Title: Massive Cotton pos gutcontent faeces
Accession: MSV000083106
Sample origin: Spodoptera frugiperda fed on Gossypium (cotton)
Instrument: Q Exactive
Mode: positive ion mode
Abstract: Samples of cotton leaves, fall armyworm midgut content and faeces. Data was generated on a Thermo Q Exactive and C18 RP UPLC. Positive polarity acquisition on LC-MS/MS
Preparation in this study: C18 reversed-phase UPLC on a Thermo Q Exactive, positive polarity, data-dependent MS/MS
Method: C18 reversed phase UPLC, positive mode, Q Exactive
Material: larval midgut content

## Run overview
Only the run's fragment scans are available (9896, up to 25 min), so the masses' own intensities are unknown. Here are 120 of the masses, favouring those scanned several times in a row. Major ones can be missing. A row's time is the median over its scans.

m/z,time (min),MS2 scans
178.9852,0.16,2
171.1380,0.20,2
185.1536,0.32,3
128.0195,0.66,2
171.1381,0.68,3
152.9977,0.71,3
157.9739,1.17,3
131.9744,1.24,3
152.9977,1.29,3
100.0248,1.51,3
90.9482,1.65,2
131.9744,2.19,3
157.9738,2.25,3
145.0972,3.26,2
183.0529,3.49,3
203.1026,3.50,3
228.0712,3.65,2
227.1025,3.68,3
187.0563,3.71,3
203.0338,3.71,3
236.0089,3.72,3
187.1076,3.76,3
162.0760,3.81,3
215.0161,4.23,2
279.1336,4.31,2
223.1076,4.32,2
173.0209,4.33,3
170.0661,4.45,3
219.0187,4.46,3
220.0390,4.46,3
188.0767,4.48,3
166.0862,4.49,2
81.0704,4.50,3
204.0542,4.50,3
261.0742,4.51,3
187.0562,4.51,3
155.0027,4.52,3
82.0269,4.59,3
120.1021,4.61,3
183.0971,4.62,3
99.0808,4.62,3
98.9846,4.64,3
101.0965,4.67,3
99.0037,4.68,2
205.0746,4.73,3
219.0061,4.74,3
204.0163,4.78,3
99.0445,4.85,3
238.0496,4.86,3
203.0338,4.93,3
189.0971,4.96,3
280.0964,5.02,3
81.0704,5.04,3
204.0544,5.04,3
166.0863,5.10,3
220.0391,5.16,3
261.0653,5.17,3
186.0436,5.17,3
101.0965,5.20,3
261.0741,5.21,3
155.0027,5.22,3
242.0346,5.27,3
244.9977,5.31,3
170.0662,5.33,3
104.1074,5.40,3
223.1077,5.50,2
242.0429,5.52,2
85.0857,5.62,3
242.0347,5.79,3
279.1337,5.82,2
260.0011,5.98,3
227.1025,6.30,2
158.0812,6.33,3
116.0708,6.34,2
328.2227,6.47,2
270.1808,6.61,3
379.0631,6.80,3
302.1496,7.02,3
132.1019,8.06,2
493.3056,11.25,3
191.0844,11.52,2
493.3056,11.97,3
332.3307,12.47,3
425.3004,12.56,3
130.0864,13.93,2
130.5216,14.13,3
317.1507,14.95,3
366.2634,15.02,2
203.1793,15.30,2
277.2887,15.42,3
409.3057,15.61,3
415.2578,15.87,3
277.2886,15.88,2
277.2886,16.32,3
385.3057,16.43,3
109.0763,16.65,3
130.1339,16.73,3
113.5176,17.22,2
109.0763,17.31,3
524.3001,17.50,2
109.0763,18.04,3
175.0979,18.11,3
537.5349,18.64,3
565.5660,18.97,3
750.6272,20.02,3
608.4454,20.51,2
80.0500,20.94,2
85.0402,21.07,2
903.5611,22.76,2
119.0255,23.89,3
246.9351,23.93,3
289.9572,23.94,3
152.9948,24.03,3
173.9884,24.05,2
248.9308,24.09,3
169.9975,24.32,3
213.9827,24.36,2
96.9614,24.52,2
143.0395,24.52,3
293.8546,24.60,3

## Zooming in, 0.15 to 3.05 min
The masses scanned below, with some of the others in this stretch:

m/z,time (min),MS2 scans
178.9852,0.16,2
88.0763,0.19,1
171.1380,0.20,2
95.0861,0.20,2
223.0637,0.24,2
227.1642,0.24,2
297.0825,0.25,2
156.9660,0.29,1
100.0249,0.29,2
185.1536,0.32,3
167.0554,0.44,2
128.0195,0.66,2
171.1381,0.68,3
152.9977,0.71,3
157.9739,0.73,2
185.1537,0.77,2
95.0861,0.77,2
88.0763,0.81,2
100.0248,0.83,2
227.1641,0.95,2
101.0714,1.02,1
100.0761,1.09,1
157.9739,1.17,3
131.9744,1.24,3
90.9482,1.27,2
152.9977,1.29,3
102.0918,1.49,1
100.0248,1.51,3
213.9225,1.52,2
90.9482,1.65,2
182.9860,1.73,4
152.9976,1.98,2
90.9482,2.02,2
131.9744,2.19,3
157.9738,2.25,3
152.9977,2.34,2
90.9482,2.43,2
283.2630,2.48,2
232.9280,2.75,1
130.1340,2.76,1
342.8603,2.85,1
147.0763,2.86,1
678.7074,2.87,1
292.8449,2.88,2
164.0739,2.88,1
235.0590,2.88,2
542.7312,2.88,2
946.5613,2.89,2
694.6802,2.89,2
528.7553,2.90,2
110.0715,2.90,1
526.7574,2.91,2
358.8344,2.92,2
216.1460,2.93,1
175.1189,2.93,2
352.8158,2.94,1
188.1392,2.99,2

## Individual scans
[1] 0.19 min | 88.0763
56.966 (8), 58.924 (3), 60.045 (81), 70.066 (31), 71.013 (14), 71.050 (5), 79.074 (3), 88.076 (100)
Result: Likely formula C4H9NO ([M+H]+, ion C4H10NO+). Estimated probability 0.91.
Ranked candidates for C4H9NO [M+H]+:
- N-ethylacetamide, CCNC(C)=O, p=0.43
- 3-methylazetidin-2-ol, CC1CNC1O, p=0.06
- 1-methylazetidin-2-ol, CN1CCC1O, p=0.06
- 2-methylazetidin-2-ol, CC1(O)CCN1, p=0.04
- none of these, p=0.41
Fragment ions:
- 88.076 = C4H10NO+ (precursor)
- 71.050 = C4H7O+ loss of NH3
- 70.066 = C4H8N+ loss of H2O
- 60.045 = C2H6NO+ loss of C2H4

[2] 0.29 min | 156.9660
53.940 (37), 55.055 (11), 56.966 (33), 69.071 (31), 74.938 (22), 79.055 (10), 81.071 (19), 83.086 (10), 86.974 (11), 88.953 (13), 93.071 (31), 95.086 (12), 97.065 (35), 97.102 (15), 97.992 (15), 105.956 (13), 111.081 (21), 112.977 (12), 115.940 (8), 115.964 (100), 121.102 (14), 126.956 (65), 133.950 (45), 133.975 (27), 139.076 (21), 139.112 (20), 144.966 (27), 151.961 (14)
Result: Likely inorganic or metal-containing ion. Estimated probability 0.80.

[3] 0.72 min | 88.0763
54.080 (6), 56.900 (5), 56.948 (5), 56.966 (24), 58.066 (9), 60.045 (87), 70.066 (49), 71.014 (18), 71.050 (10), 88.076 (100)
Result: Likely formula C4H9NO ([M+H]+, ion C4H10NO+). Estimated probability 0.91.
Ranked candidates for C4H9NO [M+H]+:
- N-ethylacetamide, CCNC(C)=O, p=0.43
- 3-methylazetidin-2-ol, CC1CNC1O, p=0.06
- 1-methylazetidin-2-ol, CN1CCC1O, p=0.06
- 2-methylazetidin-2-ol, CC1(O)CCN1, p=0.04
- none of these, p=0.41
Fragment ions:
- 88.076 = C4H10NO+ (precursor)
- 71.050 = C4H7O+ loss of NH3
- 70.066 = C4H8N+ loss of H2O
- 60.045 = C2H6NO+ loss of C2H4
- 58.066 = C3H8N+ loss of CH2O

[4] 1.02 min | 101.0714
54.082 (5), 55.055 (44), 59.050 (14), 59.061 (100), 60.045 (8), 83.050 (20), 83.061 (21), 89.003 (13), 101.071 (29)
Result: Likely formula C4H8N2O ([M+H]+, ion C4H9N2O+). Estimated probability 0.97.
Ranked candidates for C4H8N2O [M+H]+:
- N'-ethenylacetohydrazide, C=CNNC(C)=O, p=0.11
- none of these, p=0.89
Fragment ions:
- 101.071 = C4H9N2O+ (precursor)
- 83.061 = C4H7N2+ loss of H2O
- 60.045 = C2H6NO+ loss of C2H3N
- 59.061 = C2H7N2+ loss of C2H2O
- 59.050 = C3H7O+ loss of CH2N2

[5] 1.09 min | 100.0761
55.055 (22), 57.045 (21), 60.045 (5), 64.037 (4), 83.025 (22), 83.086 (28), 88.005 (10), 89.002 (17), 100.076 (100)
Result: Losses from the precursor: CH3NO to 55.055. Fragments with one fitting formula: 60.045 C2H6NO+, 57.045 C2H5N2+, 55.055 C4H7+.

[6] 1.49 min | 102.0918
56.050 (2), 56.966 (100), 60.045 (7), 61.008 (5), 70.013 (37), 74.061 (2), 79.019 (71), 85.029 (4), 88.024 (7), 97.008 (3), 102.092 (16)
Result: Fragments with one fitting formula: 60.045 C2H6NO+.

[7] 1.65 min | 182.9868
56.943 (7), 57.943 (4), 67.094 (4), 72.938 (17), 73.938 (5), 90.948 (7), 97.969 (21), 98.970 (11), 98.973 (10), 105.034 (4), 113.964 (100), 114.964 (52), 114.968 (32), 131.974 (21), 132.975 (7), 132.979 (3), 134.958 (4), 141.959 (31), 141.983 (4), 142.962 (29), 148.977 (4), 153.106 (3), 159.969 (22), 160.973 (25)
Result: Likely inorganic or metal-containing ion. Estimated probability 0.80.

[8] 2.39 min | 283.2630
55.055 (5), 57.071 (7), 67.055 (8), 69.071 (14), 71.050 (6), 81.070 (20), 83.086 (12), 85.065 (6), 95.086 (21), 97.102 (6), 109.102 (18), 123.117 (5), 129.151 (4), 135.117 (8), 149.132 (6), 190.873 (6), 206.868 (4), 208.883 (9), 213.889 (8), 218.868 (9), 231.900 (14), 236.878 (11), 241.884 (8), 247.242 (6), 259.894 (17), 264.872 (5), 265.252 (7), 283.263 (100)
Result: The ion is C18H35O2+. Estimated probability 1.00.
Fragment ions:
- 283.263 = C18H35O2+ (precursor)
- 247.242 = C18H31+ loss of 2 H2O
- 149.132 = C11H17+
- 135.117 = C10H15+
- 123.117 = C9H15+
- 109.102 = C8H13+
- 97.102 = C7H13+
- 95.086 = C7H11+
- 85.065 = C5H9O+
- 83.086 = C6H11+
- 81.070 = C6H9+
- 71.050 = C4H7O+
- 69.071 = C5H9+
- 67.055 = C5H7+
- 57.071 = C4H9+
- 55.055 = C4H7+

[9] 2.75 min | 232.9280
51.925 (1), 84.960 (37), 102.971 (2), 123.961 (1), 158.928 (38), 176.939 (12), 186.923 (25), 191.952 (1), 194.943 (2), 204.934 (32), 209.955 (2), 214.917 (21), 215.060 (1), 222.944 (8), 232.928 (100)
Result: Likely inorganic or metal-containing ion. Estimated probability 0.80.

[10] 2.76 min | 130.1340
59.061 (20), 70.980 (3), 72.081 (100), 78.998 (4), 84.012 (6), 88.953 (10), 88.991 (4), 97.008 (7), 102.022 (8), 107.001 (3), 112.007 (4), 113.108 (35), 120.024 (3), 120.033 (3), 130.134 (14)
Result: Likely formula C6H15N3 ([M+H]+, ion C6H16N3+). Estimated probability 0.98.
Fragment ions:
- 130.134 = C6H16N3+ (precursor)
- 113.108 = C6H13N2+ loss of NH3
- 72.081 = C4H10N+ loss of C2H6N2
- 59.061 = C2H7N2+ loss of C4H9N

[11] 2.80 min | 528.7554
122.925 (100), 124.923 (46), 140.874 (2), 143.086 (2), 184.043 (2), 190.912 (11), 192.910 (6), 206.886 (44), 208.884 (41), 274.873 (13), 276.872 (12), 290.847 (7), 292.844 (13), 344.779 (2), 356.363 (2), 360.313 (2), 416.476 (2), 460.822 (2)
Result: Likely inorganic or metal-containing ion. Estimated probability 0.80.

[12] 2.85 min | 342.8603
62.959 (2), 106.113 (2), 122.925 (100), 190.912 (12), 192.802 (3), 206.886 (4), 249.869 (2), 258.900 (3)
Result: Likely inorganic or metal-containing ion. Estimated probability 0.80.

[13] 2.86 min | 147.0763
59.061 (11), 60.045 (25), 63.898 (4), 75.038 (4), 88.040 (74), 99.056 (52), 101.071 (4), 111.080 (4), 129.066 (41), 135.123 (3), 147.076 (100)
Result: Likely formula C5H10N2O3 ([M+H]+, ion C5H11N2O3+). Estimated probability 0.85.
Fragment ions:
- 147.076 = C5H11N2O3+ (precursor)
- 129.066 = C5H9N2O2+ loss of H2O
- 101.071 = C4H9N2O+ loss of CH2O2
- 99.056 = C4H7N2O+ loss of CH4O2
- 88.040 = C3H6NO2+ loss of C2H5NO
- 60.045 = C2H6NO+ loss of C3H5NO2
- 59.061 = C2H7N2+ loss of C3H4O3

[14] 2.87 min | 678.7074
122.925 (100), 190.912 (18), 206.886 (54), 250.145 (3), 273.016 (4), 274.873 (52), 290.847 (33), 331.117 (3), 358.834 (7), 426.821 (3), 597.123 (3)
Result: Likely inorganic or metal-containing ion. Estimated probability 0.80.

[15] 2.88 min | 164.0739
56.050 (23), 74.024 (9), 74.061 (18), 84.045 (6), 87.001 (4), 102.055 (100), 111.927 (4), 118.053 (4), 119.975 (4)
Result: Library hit: S-methylmethionine; C6H14NO2S; [M]+; OC(=O)C(N)CC[S+](C)C. Compound class: Organic acids and derivatives > Carboxylic acids and derivatives.
Fragment ions:
- 102.055 = C4H8NO2+ from *CCC(N)C(=O)O
- 84.045 = C4H6NO+
- 74.061 = C3H8NO+ loss of C3H6OS
- 74.024 = C2H4NO2+ loss of C4H10S
- 56.050 = C3H6N+

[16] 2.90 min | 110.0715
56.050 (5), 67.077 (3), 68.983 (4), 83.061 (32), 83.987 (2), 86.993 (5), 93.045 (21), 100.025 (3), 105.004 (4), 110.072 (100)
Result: The ion is C5H8N3+. May be an in-source fragment. Estimated probability 1.00.
Fragment ions:
- 110.072 = C5H8N3+ (precursor)
- 93.045 = C5H5N2+ loss of NH3
- 83.061 = C4H7N2+ loss of HCN
- 56.050 = C3H6N+ loss of C2H2N2

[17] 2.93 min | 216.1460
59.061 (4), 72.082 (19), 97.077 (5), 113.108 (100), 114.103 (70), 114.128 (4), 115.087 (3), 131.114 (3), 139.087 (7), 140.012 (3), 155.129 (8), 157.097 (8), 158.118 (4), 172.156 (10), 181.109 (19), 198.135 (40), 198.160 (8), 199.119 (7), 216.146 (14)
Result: Likely formula C8H17N5O2 ([M+H]+, ion C8H18N5O2+). Estimated probability 0.94.
Fragment ions:
- 216.146 = C8H18N5O2+ (precursor)
- 199.119 = C8H15N4O2+ loss of NH3
- 198.135 = C8H16N5O+ loss of H2O
- 181.109 = C8H13N4O+ loss of H2O + NH3
- 172.156 = C7H18N5+ loss of CO2
- 157.097 = C7H13N2O2+ loss of CH5N3
- 155.129 = C7H15N4+ loss of CH3NO2
- 139.087 = C7H11N2O+ loss of CH7N3O
- 114.103 = C5H12N3+
- 113.108 = C6H13N2+
- 97.077 = C5H9N2+
- 72.082 = C4H10N+

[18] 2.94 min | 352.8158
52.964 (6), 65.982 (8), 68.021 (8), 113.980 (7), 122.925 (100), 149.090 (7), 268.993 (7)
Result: Likely inorganic or metal-containing ion. Estimated probability 0.65.

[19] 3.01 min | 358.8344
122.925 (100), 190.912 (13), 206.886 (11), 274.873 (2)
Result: Likely inorganic or metal-containing ion. Estimated probability 0.80.

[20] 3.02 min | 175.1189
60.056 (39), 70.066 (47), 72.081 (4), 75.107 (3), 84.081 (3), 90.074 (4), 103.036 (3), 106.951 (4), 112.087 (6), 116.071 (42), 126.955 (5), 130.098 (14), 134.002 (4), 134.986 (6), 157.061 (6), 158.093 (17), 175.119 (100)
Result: [M+H]+ of Arginine (C6H14N4O2); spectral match. NC(N)=NCCCC(N)C(=O)O. (Organic acids and derivatives / Carboxylic acids and derivatives).
Fragment ions:
- 175.119 = C6H15N4O2+ (precursor)
- 158.093 = C6H12N3O2+ loss of NH3
- 130.098 = C5H12N3O+ loss of CH3NO
- 116.071 = C5H10NO2+ from *CCCC(N)C(=O)O
- 112.087 = C5H10N3+ loss of CH5NO2
- 72.081 = C4H10N+
- 70.066 = C4H8N+

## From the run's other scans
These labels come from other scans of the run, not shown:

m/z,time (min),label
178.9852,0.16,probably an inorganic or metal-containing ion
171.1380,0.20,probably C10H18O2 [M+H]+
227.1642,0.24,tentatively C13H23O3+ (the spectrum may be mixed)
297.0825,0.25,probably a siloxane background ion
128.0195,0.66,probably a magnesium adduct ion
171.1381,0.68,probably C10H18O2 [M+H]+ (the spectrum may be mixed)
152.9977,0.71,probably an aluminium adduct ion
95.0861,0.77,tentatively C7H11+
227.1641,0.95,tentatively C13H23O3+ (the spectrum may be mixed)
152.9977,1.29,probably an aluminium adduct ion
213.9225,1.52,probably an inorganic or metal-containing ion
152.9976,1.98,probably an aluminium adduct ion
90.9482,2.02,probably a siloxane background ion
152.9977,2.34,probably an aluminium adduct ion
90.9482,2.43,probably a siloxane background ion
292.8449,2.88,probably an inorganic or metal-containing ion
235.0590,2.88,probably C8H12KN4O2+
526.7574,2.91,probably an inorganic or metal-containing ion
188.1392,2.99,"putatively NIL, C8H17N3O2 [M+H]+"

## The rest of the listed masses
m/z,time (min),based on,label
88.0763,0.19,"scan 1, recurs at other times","probably C4H9NO [M+H]+ (perhaps background, or a peak's tail)"
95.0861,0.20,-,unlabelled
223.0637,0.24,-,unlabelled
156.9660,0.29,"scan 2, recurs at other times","probably an inorganic or metal-containing ion (perhaps background, or a peak's tail)"
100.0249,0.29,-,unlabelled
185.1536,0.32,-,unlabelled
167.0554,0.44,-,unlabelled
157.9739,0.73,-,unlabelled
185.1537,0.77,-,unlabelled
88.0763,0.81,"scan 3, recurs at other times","probably C4H9NO [M+H]+ (perhaps background, or a peak's tail)"
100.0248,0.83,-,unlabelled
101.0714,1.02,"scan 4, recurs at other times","probably C4H8N2O [M+H]+ (perhaps background, or a peak's tail)"
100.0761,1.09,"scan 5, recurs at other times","unlabelled (perhaps background, or a peak's tail)"
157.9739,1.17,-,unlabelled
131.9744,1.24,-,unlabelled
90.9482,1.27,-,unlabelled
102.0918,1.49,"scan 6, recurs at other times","unlabelled (perhaps background, or a peak's tail)"
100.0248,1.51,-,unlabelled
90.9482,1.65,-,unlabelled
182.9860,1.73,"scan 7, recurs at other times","probably an inorganic or metal-containing ion (perhaps background, or a peak's tail)"
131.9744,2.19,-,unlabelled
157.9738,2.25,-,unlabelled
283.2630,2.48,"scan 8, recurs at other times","C18H35O2+ (perhaps background, or a peak's tail)"
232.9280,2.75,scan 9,probably an inorganic or metal-containing ion
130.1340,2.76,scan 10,probably C6H15N3 [M+H]+
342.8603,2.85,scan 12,probably an inorganic or metal-containing ion
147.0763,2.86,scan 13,probably C5H10N2O3 [M+H]+
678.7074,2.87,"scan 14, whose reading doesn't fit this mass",unlabelled
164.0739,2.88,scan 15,"putatively S-methylmethionine, C6H14NO2S [M]+"
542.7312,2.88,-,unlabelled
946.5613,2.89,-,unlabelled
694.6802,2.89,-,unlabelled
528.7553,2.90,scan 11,probably an inorganic or metal-containing ion
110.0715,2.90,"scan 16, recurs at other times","C5H8N3+ (perhaps background, or a peak's tail)"
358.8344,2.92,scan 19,probably an inorganic or metal-containing ion
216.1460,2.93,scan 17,probably C8H17N5O2 [M+H]+
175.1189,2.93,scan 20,"putatively Arginine, C6H14N4O2 [M+H]+"
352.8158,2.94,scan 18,probably an inorganic or metal-containing ion